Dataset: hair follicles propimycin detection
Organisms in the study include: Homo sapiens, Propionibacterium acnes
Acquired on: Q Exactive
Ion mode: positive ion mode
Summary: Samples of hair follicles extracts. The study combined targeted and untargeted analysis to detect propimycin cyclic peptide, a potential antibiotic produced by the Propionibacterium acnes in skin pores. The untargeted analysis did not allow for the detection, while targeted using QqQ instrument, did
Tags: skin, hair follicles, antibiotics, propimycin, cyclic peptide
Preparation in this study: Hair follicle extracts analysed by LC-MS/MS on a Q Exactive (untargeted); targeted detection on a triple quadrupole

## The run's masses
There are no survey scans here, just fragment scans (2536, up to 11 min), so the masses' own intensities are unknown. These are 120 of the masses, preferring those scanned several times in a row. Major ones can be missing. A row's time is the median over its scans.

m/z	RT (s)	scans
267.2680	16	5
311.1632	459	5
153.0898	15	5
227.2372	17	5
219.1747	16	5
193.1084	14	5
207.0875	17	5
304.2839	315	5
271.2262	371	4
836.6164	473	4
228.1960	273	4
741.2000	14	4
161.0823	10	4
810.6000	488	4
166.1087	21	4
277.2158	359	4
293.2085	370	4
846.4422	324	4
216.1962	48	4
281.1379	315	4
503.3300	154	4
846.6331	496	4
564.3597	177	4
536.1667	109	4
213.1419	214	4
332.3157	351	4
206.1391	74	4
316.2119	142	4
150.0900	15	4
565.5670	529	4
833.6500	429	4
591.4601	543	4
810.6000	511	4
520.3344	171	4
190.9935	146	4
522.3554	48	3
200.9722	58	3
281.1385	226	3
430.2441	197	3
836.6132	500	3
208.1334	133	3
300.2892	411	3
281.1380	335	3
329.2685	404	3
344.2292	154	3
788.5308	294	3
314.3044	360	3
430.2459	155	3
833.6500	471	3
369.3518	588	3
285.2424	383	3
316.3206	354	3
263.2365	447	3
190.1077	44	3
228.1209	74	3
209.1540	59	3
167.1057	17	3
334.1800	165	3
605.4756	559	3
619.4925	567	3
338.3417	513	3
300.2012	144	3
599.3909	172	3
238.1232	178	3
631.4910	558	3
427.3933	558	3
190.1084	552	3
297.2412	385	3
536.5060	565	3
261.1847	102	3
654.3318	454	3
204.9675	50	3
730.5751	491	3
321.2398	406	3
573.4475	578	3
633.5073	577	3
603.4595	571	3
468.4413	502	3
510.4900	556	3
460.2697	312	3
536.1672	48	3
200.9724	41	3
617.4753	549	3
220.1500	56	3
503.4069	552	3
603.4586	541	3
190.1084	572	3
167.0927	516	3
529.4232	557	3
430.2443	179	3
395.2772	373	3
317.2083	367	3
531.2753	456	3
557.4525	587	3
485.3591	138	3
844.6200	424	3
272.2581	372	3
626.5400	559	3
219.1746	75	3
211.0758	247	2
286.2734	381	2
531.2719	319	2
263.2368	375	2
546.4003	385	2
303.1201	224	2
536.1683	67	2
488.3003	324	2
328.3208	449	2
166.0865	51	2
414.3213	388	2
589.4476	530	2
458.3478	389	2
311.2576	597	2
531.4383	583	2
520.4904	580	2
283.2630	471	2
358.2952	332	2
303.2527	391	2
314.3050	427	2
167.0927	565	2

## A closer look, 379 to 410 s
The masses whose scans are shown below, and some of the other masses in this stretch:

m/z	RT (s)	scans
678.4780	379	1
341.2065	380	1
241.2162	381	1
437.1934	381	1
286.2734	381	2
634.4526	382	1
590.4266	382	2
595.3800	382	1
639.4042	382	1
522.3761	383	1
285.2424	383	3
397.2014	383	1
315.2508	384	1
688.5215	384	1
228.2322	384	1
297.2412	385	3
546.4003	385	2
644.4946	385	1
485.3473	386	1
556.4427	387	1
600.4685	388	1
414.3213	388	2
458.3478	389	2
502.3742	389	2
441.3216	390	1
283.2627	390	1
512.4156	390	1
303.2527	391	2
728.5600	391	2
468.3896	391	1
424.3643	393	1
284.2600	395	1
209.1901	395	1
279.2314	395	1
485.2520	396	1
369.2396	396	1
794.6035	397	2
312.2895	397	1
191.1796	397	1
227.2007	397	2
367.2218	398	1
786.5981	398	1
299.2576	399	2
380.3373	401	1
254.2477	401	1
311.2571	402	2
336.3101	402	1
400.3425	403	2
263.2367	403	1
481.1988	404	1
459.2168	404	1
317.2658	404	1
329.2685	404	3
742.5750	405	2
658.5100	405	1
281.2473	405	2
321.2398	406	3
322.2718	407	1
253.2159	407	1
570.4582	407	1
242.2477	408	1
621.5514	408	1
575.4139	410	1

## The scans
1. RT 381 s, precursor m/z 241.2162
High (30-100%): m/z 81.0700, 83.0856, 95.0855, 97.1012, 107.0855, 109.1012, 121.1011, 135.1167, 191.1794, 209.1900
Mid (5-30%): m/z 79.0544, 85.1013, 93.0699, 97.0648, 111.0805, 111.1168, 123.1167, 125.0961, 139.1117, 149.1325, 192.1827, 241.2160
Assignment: C15H29O2+; most likely C15H28O2 as [M+H]+. No structure assigned. (p = 0.91).
Peak assignments:
  79.0544 C6H7+
  81.0700 C6H9+ (loss of C9H20O2)
  83.0856 C6H11+ (loss of C9H18O2)
  85.1013 C6H13+ (loss of C9H16O2)
  93.0699 C7H9+
  95.0855 C7H11+ (loss of C8H18O2)
  97.0648 C6H9O+ (loss of C9H20O)
  97.1012 C7H13+ (loss of C8H16O2)
  107.0855 C8H11+
  109.1012 C8H13+ (loss of C7H16O2)
  111.0805 C7H11O+ (loss of C8H18O)
  111.1168 C8H15+ (loss of C7H14O2)
  125.0961 C8H13O+ (loss of C7H16O)
  139.1117 C9H15O+ (loss of C6H14O)
  191.1794 C14H23+
  209.1900 C14H25O+ (loss of CH4O)
  241.2160 C15H29O2+ (precursor)

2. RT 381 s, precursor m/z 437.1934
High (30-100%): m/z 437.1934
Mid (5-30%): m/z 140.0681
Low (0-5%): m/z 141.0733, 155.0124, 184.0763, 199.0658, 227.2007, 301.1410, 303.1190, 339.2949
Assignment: Ion formula C24H30NaO6+; adduct and structure open. A better scan would help confirm this.

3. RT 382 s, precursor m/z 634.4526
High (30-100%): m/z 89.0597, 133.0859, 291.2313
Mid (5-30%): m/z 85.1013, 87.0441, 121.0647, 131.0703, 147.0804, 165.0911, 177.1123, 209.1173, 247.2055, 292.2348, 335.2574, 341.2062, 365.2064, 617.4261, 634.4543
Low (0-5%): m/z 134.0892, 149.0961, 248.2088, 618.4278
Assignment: [M+NH4]+ of Nonoxynol-9 (C33H60O10); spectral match. CCCCCCCCCc1ccc(OCCOCCOCCOCCOCCOCCOCCOCCOCCO)cc1.
Peak assignments:
  85.1013 C6H13+
  87.0441 C4H7O2+
  89.0597 C4H9O2+
  121.0647 C8H9O+
  131.0703 C6H11O3+
  133.0859 C6H13O3+
  147.0804 C10H11O+
  149.0961 C10H13O+
  165.0911 C10H13O2+
  177.1123 C8H17O4+
  209.1173 C12H17O3+
  247.2055 C17H27O+
  291.2313 C19H31O2+
  335.2574 C21H35O3+
  617.4261 C33H61O10+ (loss of NH3)
  634.4543 C33H64NO10+ (precursor)

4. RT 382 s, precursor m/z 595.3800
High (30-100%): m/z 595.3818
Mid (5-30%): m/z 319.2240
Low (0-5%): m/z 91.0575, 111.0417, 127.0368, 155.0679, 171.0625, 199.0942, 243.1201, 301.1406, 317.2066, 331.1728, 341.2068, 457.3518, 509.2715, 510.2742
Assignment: Tentatively CCCCCCCCCc1ccc(OCCOCCOCCOCCOCCOCCOCCOCCO)cc1 or a related isomer (C31H56O9, [M+Na]+). Another ion of the same compound would help confirm this. (p = 0.50).
Peak assignments:
  111.0417 C4H8NaO2+
  127.0368 C4H8NaO3+
  155.0679 C6H12NaO3+
  171.0625 C6H12NaO4+
  199.0942 C8H16NaO4+
  243.1201 C10H20NaO5+
  317.2066 C18H30NaO3+
  319.2240 C18H32NaO3+
  331.1728 C14H28NaO7+
  509.2715 C25H42NaO9+ (loss of C6H14)
  595.3818 C31H56NaO9+ (precursor)

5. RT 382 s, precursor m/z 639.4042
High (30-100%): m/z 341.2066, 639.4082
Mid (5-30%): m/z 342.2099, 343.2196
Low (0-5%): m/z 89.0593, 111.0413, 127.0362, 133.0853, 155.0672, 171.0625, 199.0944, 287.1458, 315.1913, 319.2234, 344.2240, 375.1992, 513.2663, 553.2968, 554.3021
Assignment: Comes out with scan 3, and the two masses fit one molecule, C33H60O10, as [M+NH4]+ there and [M+Na]+ here. The ion is then C33H60NaO10+.

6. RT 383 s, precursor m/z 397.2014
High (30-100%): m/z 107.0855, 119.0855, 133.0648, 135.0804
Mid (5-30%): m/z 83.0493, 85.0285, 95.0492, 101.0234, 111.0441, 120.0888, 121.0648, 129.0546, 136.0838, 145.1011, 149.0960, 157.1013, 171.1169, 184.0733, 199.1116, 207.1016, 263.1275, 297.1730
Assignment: C24H29O5+; most likely C24H28O5 as [M+H]+. No structure assigned. (p = 0.72).
Peak assignments:
  83.0493 C5H7O+
  85.0285 C4H5O2+
  95.0492 C6H7O+
  101.0234 C4H5O3+
  107.0855 C8H11+
  111.0441 C6H7O2+
  119.0855 C9H11+
  121.0648 C8H9O+
  129.0546 C6H9O3+
  133.0648 C9H9O+
  135.0804 C9H11O+
  145.1011 C11H13+
  149.0960 C10H13O+
  157.1013 C12H13+
  171.1169 C13H15+
  199.1116 C14H15O+ (loss of C10H14O4)
  207.1016 C12H15O3+ (loss of C12H14O2)
  263.1275 C15H19O4+ (loss of C9H10O)

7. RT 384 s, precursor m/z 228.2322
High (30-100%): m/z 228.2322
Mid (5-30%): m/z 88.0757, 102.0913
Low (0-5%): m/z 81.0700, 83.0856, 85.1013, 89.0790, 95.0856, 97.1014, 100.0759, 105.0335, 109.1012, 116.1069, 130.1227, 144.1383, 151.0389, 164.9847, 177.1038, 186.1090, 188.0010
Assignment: Likely Tetradecanamide, CCCCCCCCCCCCCC(N)=O or a close isomer (C14H29NO, [M+H]+). (p = 0.79).
Peak assignments:
  81.0700 C6H9+
  83.0856 C6H11+ (loss of C8H19NO)
  85.1013 C6H13+ (loss of C8H17NO)
  88.0757 C4H10NO+ (loss of C10H20)
  95.0856 C7H11+
  97.1014 C7H13+ (loss of C7H17NO)
  100.0759 C5H10NO+ (loss of C9H20)
  102.0913 C5H12NO+ (loss of C9H18)
  109.1012 C8H13+
  116.1069 C6H14NO+ (loss of C8H16)
  130.1227 C7H16NO+ (loss of C7H14)
  144.1383 C8H18NO+ (loss of C6H12)
  228.2322 C14H30NO+ (precursor)

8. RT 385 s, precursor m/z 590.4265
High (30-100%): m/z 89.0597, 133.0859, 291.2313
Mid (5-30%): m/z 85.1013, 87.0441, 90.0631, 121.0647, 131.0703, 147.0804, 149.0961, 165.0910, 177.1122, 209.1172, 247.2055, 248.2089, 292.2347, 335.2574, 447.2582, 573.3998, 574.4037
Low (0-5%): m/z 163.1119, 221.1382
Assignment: Elutes with scan 4, and together they fit one molecule, C31H56O9, as [M+Na]+ there and [M+NH4]+ here. Tentatively CCCCCCCCCc1ccc(OCCOCCOCCOCCOCCOCCOCCOCCO)cc1 or a related isomer (C31H56O9, [M+NH4]+). (p = 0.52). Likely class: Phenol ethers.
Peak assignments:
  85.1013 C6H13+
  87.0441 C4H7O2+
  121.0647 C8H9O+
  131.0703 C6H11O3+
  147.0804 C10H11O+
  149.0961 C10H13O+
  163.1119 C11H15O+
  165.0910 C10H13O2+
  209.1172 C12H17O3+
  247.2055 C17H27O+
  291.2313 C19H31O2+
  447.2582 C22H39O9+ (loss of C9H21N)
  573.3998 C31H57O9+ (loss of NH3)
Chance of each structure for C31H56O9 [M+NH4]+:
  CCCCCCCCCc1ccc(OCCOCCOCCOCCOCCOCCOCCOCCO)cc1 30%
  CCCCCCC(C)(C)c1ccc(OCCOCCOCCOCCOCCOCCOCCOCCO)cc1 20%
  none of these 50%

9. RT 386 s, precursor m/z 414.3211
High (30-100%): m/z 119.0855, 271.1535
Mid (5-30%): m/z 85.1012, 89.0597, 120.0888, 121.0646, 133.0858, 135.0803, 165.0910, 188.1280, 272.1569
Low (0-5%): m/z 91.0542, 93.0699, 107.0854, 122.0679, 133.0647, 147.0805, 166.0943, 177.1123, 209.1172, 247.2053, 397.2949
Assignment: Tentatively nonoxynol 4, CCCCCCCCCc1ccc(OCCOCCOCCOCCO)cc1 or a related isomer (C23H40O5, [M+NH4]+). (p = 0.50).
Peak assignments:
  85.1012 C6H13+
  119.0855 C9H11+
  121.0646 C8H9O+
  135.0803 C9H11O+
  165.0910 C10H13O2+
  188.1280 C9H18NO3+
  271.1535 C14H23O5+ (loss of C9H21N)
Chance of each structure for C23H40O5 [M+NH4]+:
  nonoxynol 4, CCCCCCCCCc1ccc(OCCOCCOCCOCCO)cc1 8%
  CCCCCCC(C)(C)c1ccc(OCCOCCOCCOCCO)cc1 5%
  none of these 87%

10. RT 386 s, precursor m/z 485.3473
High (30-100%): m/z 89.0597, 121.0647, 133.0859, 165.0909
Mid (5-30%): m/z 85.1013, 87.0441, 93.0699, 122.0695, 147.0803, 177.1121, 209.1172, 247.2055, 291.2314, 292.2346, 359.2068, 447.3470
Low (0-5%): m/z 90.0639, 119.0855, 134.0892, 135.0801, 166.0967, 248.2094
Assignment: Tentatively CCCCCCCCCc1ccc(OCCOCCOCCOCCOCCOCCO)cc1 or a related isomer (C27H48O7, [M+H]+). (p = 0.51). Likely class: Benzene and substituted derivatives.
Peak assignments:
  85.1013 C6H13+
  87.0441 C4H7O2+
  93.0699 C7H9+
  119.0855 C9H11+
  121.0647 C8H9O+
  135.0801 C9H11O+
  147.0803 C10H11O+
  165.0909 C10H13O2+
  209.1172 C12H17O3+
  247.2055 C17H27O+
  291.2314 C19H31O2+ (loss of C8H18O5)
  359.2068 C18H31O7+ (loss of C9H18)
Chance of each structure for C27H48O7 [M+H]+:
  CCCCCCCCCc1ccc(OCCOCCOCCOCCOCCOCCO)cc1 12%
  CCCCCCC(C)(C)c1ccc(OCCOCCOCCOCCOCCOCCO)cc1 12%
  none of these 76%

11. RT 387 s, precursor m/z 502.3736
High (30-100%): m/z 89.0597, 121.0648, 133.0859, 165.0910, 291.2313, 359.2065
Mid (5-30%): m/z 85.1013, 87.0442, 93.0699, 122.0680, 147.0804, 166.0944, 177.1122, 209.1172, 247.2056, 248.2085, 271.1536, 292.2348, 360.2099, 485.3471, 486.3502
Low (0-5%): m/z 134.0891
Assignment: Elutes with scan 10, and the two masses fit one molecule, C27H48O7, as [M+H]+ there and [M+NH4]+ here. So this ion is probably C27H52NO7+.
Peak assignments:
  85.1013 C6H13+
  87.0442 C4H7O2+
  93.0699 C7H9+
  121.0648 C8H9O+
  147.0804 C10H11O+
  165.0910 C10H13O2+
  209.1172 C12H17O3+
  247.2056 C17H27O+
  271.1536 C14H23O5+
  359.2065 C18H31O7+ (loss of C9H21N)
  485.3471 C27H49O7+ (loss of NH3)
Chance of each structure for C27H48O7 [M+NH4]+:
  CCCCCCC(C)(C)c1ccc(OCCOCCOCCOCCOCCOCCO)cc1 21%
  CCCCCCCCCc1ccc(OCCOCCOCCOCCOCCOCCO)cc1 14%
  none of these 65%

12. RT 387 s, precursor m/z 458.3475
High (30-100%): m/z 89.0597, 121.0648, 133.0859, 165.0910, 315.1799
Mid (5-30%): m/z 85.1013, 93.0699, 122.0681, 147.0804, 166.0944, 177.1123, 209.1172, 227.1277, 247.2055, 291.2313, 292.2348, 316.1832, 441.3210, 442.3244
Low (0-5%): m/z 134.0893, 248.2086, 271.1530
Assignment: C25H48NO6+; most likely C25H44O6 as [M+NH4]+. No structure assigned. (p = 0.99).
Peak assignments:
  85.1013 C6H13+
  93.0699 C7H9+
  121.0648 C8H9O+
  147.0804 C10H11O+
  165.0910 C10H13O2+
  209.1172 C12H17O3+
  227.1277 C12H19O4+
  247.2055 C17H27O+
  271.1530 C14H23O5+ (loss of C11H25NO)
  315.1799 C16H27O6+ (loss of C9H21N)
  441.3210 C25H45O6+ (loss of NH3)
Chance of each structure for C25H44O6 [M+NH4]+:
  CCCCCCC(C)(C)c1ccc(OCCOCCOCCOCCOCCO)cc1 28%
  CCCCCCCCCc1ccc(OCCOCCOCCOCCOCCO)cc1 14%
  none of these 58%

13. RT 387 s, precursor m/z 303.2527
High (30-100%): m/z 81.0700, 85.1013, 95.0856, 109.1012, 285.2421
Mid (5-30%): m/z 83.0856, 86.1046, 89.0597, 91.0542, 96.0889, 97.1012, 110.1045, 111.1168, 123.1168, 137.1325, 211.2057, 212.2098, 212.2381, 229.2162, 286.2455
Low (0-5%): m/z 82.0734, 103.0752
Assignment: Probably MG 14:0, C17H34O4, as [M+H]+. (p = 0.73).
Peak assignments:
  81.0700 C6H9+
  83.0856 C6H11+
  85.1013 C6H13+
  91.0542 C7H7+
  95.0856 C7H11+
  97.1012 C7H13+
  109.1012 C8H13+
  111.1168 C8H15+ (loss of C9H20O4)
  137.1325 C10H17+
  211.2057 C14H27O+ (loss of C3H8O3)
  229.2162 C14H29O2+ (loss of C3H6O2)
  285.2421 C17H33O3+ (loss of H2O)

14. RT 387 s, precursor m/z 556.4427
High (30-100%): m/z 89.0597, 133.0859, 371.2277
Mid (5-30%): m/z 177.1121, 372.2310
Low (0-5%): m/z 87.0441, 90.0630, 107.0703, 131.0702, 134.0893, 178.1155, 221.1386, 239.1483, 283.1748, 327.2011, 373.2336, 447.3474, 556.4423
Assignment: Likely Octaethylene glycol monododecyl ether, CCCCCCCCCCCCOCCOCCOCCOCCOCCOCCOCCOCCO or a close isomer (C28H58O9, [M+NH4]+). (p = 0.74).
Peak assignments:
  87.0441 C4H7O2+
  89.0597 C4H9O2+
  133.0859 C6H13O3+
  177.1121 C8H17O4+
  283.1748 C12H27O7+
  371.2277 C16H35O9+ (loss of C12H27N)
  556.4423 C28H62NO9+ (precursor)

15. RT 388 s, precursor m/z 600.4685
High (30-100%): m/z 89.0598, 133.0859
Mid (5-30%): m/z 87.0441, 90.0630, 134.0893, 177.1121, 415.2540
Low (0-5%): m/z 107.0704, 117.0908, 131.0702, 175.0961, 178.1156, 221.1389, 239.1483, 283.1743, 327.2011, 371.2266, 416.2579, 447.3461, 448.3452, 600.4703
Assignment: Likely Polidocanol, CCCCCCCCCCCCOCCOCCOCCOCCOCCOCCOCCOCCOCCO or a close isomer (C30H62O10, [M+NH4]+). (p = 0.72).
Peak assignments:
  87.0441 C4H7O2+
  89.0598 C4H9O2+
  133.0859 C6H13O3+
  177.1121 C8H17O4+
  415.2540 C18H39O10+ (loss of C12H27N)
  600.4703 C30H66NO10+ (precursor)

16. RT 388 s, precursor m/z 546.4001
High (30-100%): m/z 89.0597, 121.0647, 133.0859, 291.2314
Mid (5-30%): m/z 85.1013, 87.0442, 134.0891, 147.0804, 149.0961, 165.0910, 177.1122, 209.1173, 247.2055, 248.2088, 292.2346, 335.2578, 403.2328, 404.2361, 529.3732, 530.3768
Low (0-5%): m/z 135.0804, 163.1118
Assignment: Tentatively CCCCCCCCCc1ccc(OCCOCCOCCOCCOCCOCCOCCO)cc1 or a related isomer (C29H52O8, [M+NH4]+). (p = 0.52).
Peak assignments:
  85.1013 C6H13+
  87.0442 C4H7O2+
  121.0647 C8H9O+
  135.0804 C9H11O+
  147.0804 C10H11O+
  149.0961 C10H13O+
  163.1118 C11H15O+
  165.0910 C10H13O2+
  209.1173 C12H17O3+
  247.2055 C17H27O+
  291.2314 C19H31O2+
  403.2328 C20H35O8+ (loss of C9H21N)
  529.3732 C29H53O8+ (loss of NH3)
Chance of each structure for C29H52O8 [M+NH4]+:
  CCCCCCCCCc1ccc(OCCOCCOCCOCCOCCOCCOCCO)cc1 22%
  CCCCCCC(C)(C)c1ccc(OCCOCCOCCOCCOCCOCCOCCO)cc1 18%
  none of these 60%

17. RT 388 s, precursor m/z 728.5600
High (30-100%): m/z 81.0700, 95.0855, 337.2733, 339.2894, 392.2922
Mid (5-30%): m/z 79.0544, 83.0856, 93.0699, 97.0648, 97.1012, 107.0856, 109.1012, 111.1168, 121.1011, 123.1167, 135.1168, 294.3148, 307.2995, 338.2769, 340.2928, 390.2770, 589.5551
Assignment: C41H79NO7P+; most likely C41H78NO7P as [M+H]+. No structure assigned. (p = 0.95). Likely class: Glycerophospholipids.
Peak assignments:
  79.0544 C6H7+
  81.0700 C6H9+
  83.0856 C6H11+
  93.0699 C7H9+
  95.0855 C7H11+
  97.0648 C6H9O+
  97.1012 C7H13+
  107.0856 C8H11+
  109.1012 C8H13+
  111.1168 C8H15+
  135.1168 C10H15+
  294.3148 C20H40N+
  307.2995 C21H39O+
  337.2733 C21H37O3+
  339.2894 C21H39O3+
  589.5551 C39H73O3+ (loss of C2H6NO4P)

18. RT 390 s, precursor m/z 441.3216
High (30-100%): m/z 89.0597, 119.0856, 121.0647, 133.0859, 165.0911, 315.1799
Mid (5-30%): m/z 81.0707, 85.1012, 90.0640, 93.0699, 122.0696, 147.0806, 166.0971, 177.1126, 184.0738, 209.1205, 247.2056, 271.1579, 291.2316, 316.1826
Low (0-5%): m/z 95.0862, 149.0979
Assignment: Elutes with scan 12, and the two masses fit one molecule, C25H44O6, as [M+NH4]+ there and [M+H]+ here. The ion is then C25H45O6+.
Peak assignments:
  81.0707 C6H9+
  85.1012 C6H13+
  93.0699 C7H9+
  95.0862 C7H11+
  119.0856 C9H11+
  121.0647 C8H9O+
  147.0806 C10H11O+
  165.0911 C10H13O2+
  247.2056 C17H27O+ (loss of C8H18O5)
  291.2316 C19H31O2+ (loss of C6H14O4)
  315.1799 C16H27O6+ (loss of C9H18)
Chance of each structure for C25H44O6 [M+H]+:
  CCCCCCC(C)(C)c1ccc(OCCOCCOCCOCCOCCO)cc1 23%
  CCCCCCCCCc1ccc(OCCOCCOCCOCCOCCO)cc1 22%
  none of these 55%

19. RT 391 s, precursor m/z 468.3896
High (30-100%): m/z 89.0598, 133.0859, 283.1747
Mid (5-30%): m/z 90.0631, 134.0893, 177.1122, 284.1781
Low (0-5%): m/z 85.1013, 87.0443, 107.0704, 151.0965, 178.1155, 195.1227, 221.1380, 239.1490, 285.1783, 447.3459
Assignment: C24H54NO7+; most likely C24H50O7 as [M+NH4]+. No structure assigned. (p = 0.84). Likely class: Organooxygen compounds.
Peak assignments:
  195.1227 C8H19O5+
  239.1490 C10H23O6+
  283.1747 C12H27O7+ (loss of C12H27N)
Chance of each structure for C24H50O7 [M+NH4]+:
  Hexaethylene glycol monododecyl ether, CCCCCCCCCCCCOCCOCCOCCOCCOCCOCCO 36%
  CCCCCCCCCCC(C)OCCOCCOCCOCCOCCOCCO (in silico) 5%
  none of these 59%

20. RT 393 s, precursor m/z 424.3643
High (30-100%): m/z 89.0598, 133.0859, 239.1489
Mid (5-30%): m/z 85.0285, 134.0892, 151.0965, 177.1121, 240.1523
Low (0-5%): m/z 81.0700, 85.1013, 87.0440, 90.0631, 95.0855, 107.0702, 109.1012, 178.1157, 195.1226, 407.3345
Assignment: Likely Laureth-5, CCCCCCCCCCCCOCCOCCOCCOCCOCCO or a close isomer (C22H46O6, [M+NH4]+). (p = 0.78). Likely class: Organooxygen compounds.
Peak assignments:
  85.0285 C4H5O2+
  151.0965 C6H15O4+
  195.1226 C8H19O5+
  239.1489 C10H23O6+ (loss of C12H27N)
Chance of each structure for C22H46O6 [M+NH4]+:
  Laureth-5, CCCCCCCCCCCCOCCOCCOCCOCCOCCO 49%
  CCCCCCCCCCC(C)OCCOCCOCCOCCOCCO 17%
  CCCCCCCCCC(CC)OCCOCCOCCOCCOCCO 9%
  CCCCCCCC(CCCC)OCCOCCOCCOCCOCCO 4%
  none of these 21%

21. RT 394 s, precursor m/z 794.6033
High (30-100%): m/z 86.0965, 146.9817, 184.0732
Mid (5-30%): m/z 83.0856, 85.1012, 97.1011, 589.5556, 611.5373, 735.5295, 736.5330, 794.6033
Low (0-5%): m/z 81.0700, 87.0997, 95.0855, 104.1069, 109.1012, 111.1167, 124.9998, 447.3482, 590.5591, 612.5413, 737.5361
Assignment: Ion formula C44H86NNaO7P+; adduct and structure open. A better scan would help confirm this. (p = 0.91).
Peak assignments:
  83.0856 C6H11+
  85.1012 C6H13+
  86.0965 C5H12N+
  97.1011 C7H13+
  146.9817 C2H5NaO4P+
  735.5295 C41H77NaO7P+ (loss of C3H9N)
  794.6033 C44H86NNaO7P+ (precursor)

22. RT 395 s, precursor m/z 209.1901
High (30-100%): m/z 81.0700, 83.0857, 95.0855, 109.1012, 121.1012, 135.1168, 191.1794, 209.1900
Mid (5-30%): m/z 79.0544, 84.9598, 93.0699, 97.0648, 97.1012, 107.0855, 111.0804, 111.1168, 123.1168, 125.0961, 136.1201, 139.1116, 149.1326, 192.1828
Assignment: Ion formula C14H25O+; adduct and structure open. A better scan would help confirm this. (p = 0.98).
Peak assignments:
  79.0544 C6H7+ (loss of C8H18O)
  81.0700 C6H9+ (loss of C8H16O)
  83.0857 C6H11+ (loss of C8H14O)
  93.0699 C7H9+ (loss of C7H16O)
  95.0855 C7H11+ (loss of C7H14O)
  97.0648 C6H9O+ (loss of C8H16)
  97.1012 C7H13+ (loss of C7H12O)
  107.0855 C8H11+ (loss of C6H14O)
  109.1012 C8H13+ (loss of C6H12O)
  111.0804 C7H11O+ (loss of C7H14)
  111.1168 C8H15+ (loss of C6H10O)
  125.0961 C8H13O+ (loss of C6H12)
  135.1168 C10H15+ (loss of C4H10O)
  139.1116 C9H15O+ (loss of C5H10)
  149.1326 C11H17+ (loss of C3H8O)
  191.1794 C14H23+ (loss of H2O)
  209.1900 C14H25O+ (precursor)

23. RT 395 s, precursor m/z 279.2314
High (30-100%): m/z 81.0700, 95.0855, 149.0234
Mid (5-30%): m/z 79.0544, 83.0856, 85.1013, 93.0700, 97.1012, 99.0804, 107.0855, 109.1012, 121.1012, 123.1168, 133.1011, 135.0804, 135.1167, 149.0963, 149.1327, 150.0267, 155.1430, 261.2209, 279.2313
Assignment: Ion formula C18H31O2+; adduct and structure open. (p = 0.99).
Peak assignments:
  79.0544 C6H7+
  81.0700 C6H9+ (loss of C12H22O2)
  83.0856 C6H11+ (loss of C12H20O2)
  85.1013 C6H13+ (loss of C12H18O2)
  93.0700 C7H9+ (loss of C11H22O2)
  95.0855 C7H11+ (loss of C11H20O2)
  97.1012 C7H13+ (loss of C11H18O2)
  99.0804 C6H11O+ (loss of C12H20O)
  107.0855 C8H11+ (loss of C10H20O2)
  109.1012 C8H13+ (loss of C10H18O2)
  133.1011 C10H13+ (loss of C8H18O2)
  135.0804 C9H11O+ (loss of C9H20O)
  135.1167 C10H15+ (loss of C8H16O2)
  149.0963 C10H13O+ (loss of C8H18O)
  149.1327 C11H17+ (loss of C7H14O2)
  155.1430 C10H19O+ (loss of C8H12O)
  261.2209 C18H29O+ (loss of H2O)
  279.2313 C18H31O2+ (precursor)

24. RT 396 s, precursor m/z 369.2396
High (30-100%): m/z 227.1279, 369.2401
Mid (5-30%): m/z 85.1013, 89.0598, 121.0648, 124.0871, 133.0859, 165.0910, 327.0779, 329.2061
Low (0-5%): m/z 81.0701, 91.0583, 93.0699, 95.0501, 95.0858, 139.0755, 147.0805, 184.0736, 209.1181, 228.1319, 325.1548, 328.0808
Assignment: Fragments with one fitting formula: 95.0858 C7H11+, 93.0699 C7H9+, 89.0598 C4H9O2+, 85.1013 C6H13+, 81.0701 C6H9+. Candidate ion formulas, none certain: C19H33N2O5+ 0.11. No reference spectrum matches.

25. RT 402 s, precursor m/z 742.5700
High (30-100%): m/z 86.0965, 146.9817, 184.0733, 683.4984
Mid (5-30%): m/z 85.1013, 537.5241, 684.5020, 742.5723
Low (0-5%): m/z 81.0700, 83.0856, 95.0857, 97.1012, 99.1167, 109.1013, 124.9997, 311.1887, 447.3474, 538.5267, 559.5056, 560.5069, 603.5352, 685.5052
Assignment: Probably PC O-34:3, C42H80NO7P, as [M+H]+. (p = 0.75).
Peak assignments:
  85.1013 C6H13+
  86.0965 C5H12N+
  184.0733 C5H15NO4P+
  537.5241 C35H69O3+
  559.5056 C37H67O3+ (loss of C5H14NO4P)
  683.4984 C39H72O7P+ (loss of C3H9N)
  742.5723 C42H81NO7P+ (precursor)

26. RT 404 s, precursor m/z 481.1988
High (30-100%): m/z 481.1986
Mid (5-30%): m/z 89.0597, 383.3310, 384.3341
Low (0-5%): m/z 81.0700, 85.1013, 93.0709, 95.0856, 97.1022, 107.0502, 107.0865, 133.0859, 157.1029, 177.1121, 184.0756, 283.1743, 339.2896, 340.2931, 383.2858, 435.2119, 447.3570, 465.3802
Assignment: Fragments with one fitting formula: 95.0856 C7H11+, 89.0597 C4H9O2+, 85.1013 C6H13+, 81.0700 C6H9+. No confident formula. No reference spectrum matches.

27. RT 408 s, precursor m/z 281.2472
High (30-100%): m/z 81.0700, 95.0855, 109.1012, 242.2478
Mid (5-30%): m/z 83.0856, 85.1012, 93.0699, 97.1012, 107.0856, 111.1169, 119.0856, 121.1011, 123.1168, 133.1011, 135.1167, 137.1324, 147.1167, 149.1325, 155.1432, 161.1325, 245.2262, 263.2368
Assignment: Ion formula C18H33O2+; adduct and structure open. (p = 1.00).
Peak assignments:
  81.0700 C6H9+
  83.0856 C6H11+ (loss of C12H22O2)
  85.1012 C6H13+ (loss of C12H20O2)
  93.0699 C7H9+ (loss of C11H24O2)
  95.0855 C7H11+ (loss of C11H22O2)
  97.1012 C7H13+ (loss of C11H20O2)
  107.0856 C8H11+ (loss of C10H22O2)
  109.1012 C8H13+ (loss of C10H20O2)
  111.1169 C8H15+ (loss of C10H18O2)
  119.0856 C9H11+
  133.1011 C10H13+
  135.1167 C10H15+ (loss of C8H18O2)
  137.1324 C10H17+ (loss of C8H16O2)
  147.1167 C11H15+
  149.1325 C11H17+ (loss of C7H16O2)
  155.1432 C10H19O+ (loss of C8H14O)
  245.2262 C18H29+ (loss of 2 H2O)
  263.2368 C18H31O+ (loss of H2O)

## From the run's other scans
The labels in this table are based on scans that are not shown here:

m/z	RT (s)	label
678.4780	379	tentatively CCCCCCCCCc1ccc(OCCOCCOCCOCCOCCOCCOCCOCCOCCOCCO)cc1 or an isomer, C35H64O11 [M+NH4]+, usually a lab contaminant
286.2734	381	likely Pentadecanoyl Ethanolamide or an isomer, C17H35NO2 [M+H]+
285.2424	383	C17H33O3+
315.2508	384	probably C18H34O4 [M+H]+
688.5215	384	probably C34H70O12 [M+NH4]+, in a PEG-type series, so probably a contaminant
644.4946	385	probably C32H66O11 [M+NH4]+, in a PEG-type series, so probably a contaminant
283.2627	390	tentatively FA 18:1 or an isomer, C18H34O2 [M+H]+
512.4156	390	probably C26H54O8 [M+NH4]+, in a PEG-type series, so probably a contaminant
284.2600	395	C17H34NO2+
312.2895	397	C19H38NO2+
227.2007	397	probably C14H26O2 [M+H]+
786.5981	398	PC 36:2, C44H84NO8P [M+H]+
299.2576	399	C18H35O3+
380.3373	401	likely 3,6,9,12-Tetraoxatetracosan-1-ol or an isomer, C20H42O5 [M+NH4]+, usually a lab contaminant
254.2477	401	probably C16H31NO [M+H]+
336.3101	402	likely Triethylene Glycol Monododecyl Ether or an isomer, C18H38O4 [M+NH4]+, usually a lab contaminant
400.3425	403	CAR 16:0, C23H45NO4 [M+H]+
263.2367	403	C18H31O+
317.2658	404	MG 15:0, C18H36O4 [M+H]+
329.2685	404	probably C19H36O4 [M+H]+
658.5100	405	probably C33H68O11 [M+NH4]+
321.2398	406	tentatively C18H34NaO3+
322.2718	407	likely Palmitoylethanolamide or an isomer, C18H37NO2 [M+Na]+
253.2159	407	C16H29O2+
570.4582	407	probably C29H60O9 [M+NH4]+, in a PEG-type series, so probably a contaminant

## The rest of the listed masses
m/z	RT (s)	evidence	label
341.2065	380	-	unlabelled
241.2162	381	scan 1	probably C15H28O2 [M+H]+
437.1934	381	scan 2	probably C24H30NaO6+
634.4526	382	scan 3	putatively Nonoxynol-9, C33H60O10 [M+NH4]+, usually a lab contaminant
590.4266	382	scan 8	tentatively CCCCCCCCCc1ccc(OCCOCCOCCOCCOCCOCCOCCOCCO)cc1 or an isomer, C31H56O9 [M+NH4]+, usually a lab contaminant
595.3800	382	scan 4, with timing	probably [M+Na]+ of the molecule that gives 590.4266 (tentatively CCCCCCCCCc1ccc(OCCOCCOCCOCCOCCOCCOCCOCCO)cc1 or an isomer), usually a lab contaminant
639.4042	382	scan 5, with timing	probably [M+Na]+ of the molecule that gives 634.4526 (putatively Nonoxynol-9), usually a lab contaminant
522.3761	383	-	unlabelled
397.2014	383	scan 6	probably C24H28O5 [M+H]+
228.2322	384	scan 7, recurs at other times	likely Tetradecanamide or an isomer, C14H29NO [M+H]+, usually a lab contaminant (perhaps background, or a peak's tail)
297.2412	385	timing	probably [M+H-H2O]+ of the molecule that gives 315.2508 (C18H34O4)
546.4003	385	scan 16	tentatively CCCCCCCCCc1ccc(OCCOCCOCCOCCOCCOCCOCCO)cc1 or an isomer, C29H52O8 [M+NH4]+, usually a lab contaminant
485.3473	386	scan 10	tentatively CCCCCCCCCc1ccc(OCCOCCOCCOCCOCCOCCO)cc1 or an isomer, C27H48O7 [M+H]+, usually a lab contaminant
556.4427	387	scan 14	likely Octaethylene glycol monododecyl ether or an isomer, C28H58O9 [M+NH4]+, usually a lab contaminant
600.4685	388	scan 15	likely Polidocanol or an isomer, C30H62O10 [M+NH4]+, usually a lab contaminant
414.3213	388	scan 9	tentatively nonoxynol 4 or an isomer, C23H40O5 [M+NH4]+, usually a lab contaminant
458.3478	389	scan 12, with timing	probably [M+NH4]+ of the molecule that gives 441.3216 (C25H44O6)
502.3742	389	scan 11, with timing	probably [M+NH4]+ of the molecule that gives 485.3473 (tentatively CCCCCCCCCc1ccc(OCCOCCOCCOCCOCCOCCO)cc1 or an isomer), usually a lab contaminant
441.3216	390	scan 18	probably C25H44O6 [M+H]+
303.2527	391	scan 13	likely MG 14:0, C17H34O4 [M+H]+
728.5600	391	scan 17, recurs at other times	probably C41H78NO7P [M+H]+ (perhaps background, or a peak's tail)
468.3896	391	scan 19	probably C24H50O7 [M+NH4]+, in a PEG-type series, so probably a contaminant
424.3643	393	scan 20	likely Laureth-5 or an isomer, C22H46O6 [M+NH4]+, usually a lab contaminant
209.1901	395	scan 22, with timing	probably [M+H-H2O]+ of the molecule that gives 227.2007 (C14H26O2)
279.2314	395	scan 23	C18H31O2+
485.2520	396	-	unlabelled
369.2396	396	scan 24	unlabelled
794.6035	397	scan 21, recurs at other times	probably C44H86NNaO7P+ (perhaps background, or a peak's tail)
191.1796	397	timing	probably [M+H-2H2O]+ of the molecule that gives 227.2007 (C14H26O2)
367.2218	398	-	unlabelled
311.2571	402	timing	probably [M+H-H2O]+ of the molecule that gives 329.2685 (C19H36O4)
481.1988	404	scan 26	unlabelled
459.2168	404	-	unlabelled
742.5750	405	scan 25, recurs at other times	likely PC O-34:3, C42H80NO7P [M+H]+ (perhaps background, or a peak's tail)
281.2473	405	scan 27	C18H33O2+
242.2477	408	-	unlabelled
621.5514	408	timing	probably [2M+Na]+ of the molecule that gives 322.2718 (likely Palmitoylethanolamide or an isomer)
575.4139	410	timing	probably [M+Na]+ of the molecule that gives 570.4582 (C29H60O9), in a PEG-type series, so probably a contaminant

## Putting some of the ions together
- At 382 s, 2 masses probably come from one molecule, putatively Nonoxynol-9 (C33H60O10), usually a lab contaminant: 634.4526 [M+NH4]+ and 639.4042 [M+Na]+.
- At 382 s, 2 masses probably come from one molecule, tentatively CCCCCCCCCc1ccc(OCCOCCOCCOCCOCCOCCOCCOCCO)cc1 or an isomer (C31H56O9), usually a lab contaminant: 590.4266 [M+NH4]+ and 595.3800 [M+Na]+.
- At 384 s, 2 masses probably come from one molecule, C18H34O4: 315.2508 [M+H]+ and 297.2412 [M+H-H2O]+.
- At 386 s, 2 masses probably come from one molecule, tentatively CCCCCCCCCc1ccc(OCCOCCOCCOCCOCCOCCO)cc1 or an isomer (C27H48O7), usually a lab contaminant: 485.3473 [M+H]+ and 502.3742 [M+NH4]+.
- At 390 s, 2 masses probably come from one molecule, C25H44O6: 441.3216 [M+H]+ and 458.3478 [M+NH4]+.
- At 397 s, 3 masses probably come from one molecule, C14H26O2: 227.2007 [M+H]+, 209.1901 [M+H-H2O]+ and 191.1796 [M+H-2H2O]+.
- At 404 s, 2 masses probably come from one molecule, C19H36O4: 329.2685 [M+H]+ and 311.2571 [M+H-H2O]+.
- At 407 s, 2 masses probably come from one molecule, likely Palmitoylethanolamide or an isomer (C18H37NO2): 322.2718 [M+Na]+ and 621.5514 [2M+Na]+.
- At 407 s, 2 masses probably come from one molecule, C29H60O9, in a PEG-type series, so probably a contaminant: 570.4582 [M+NH4]+ and 575.4139 [M+Na]+.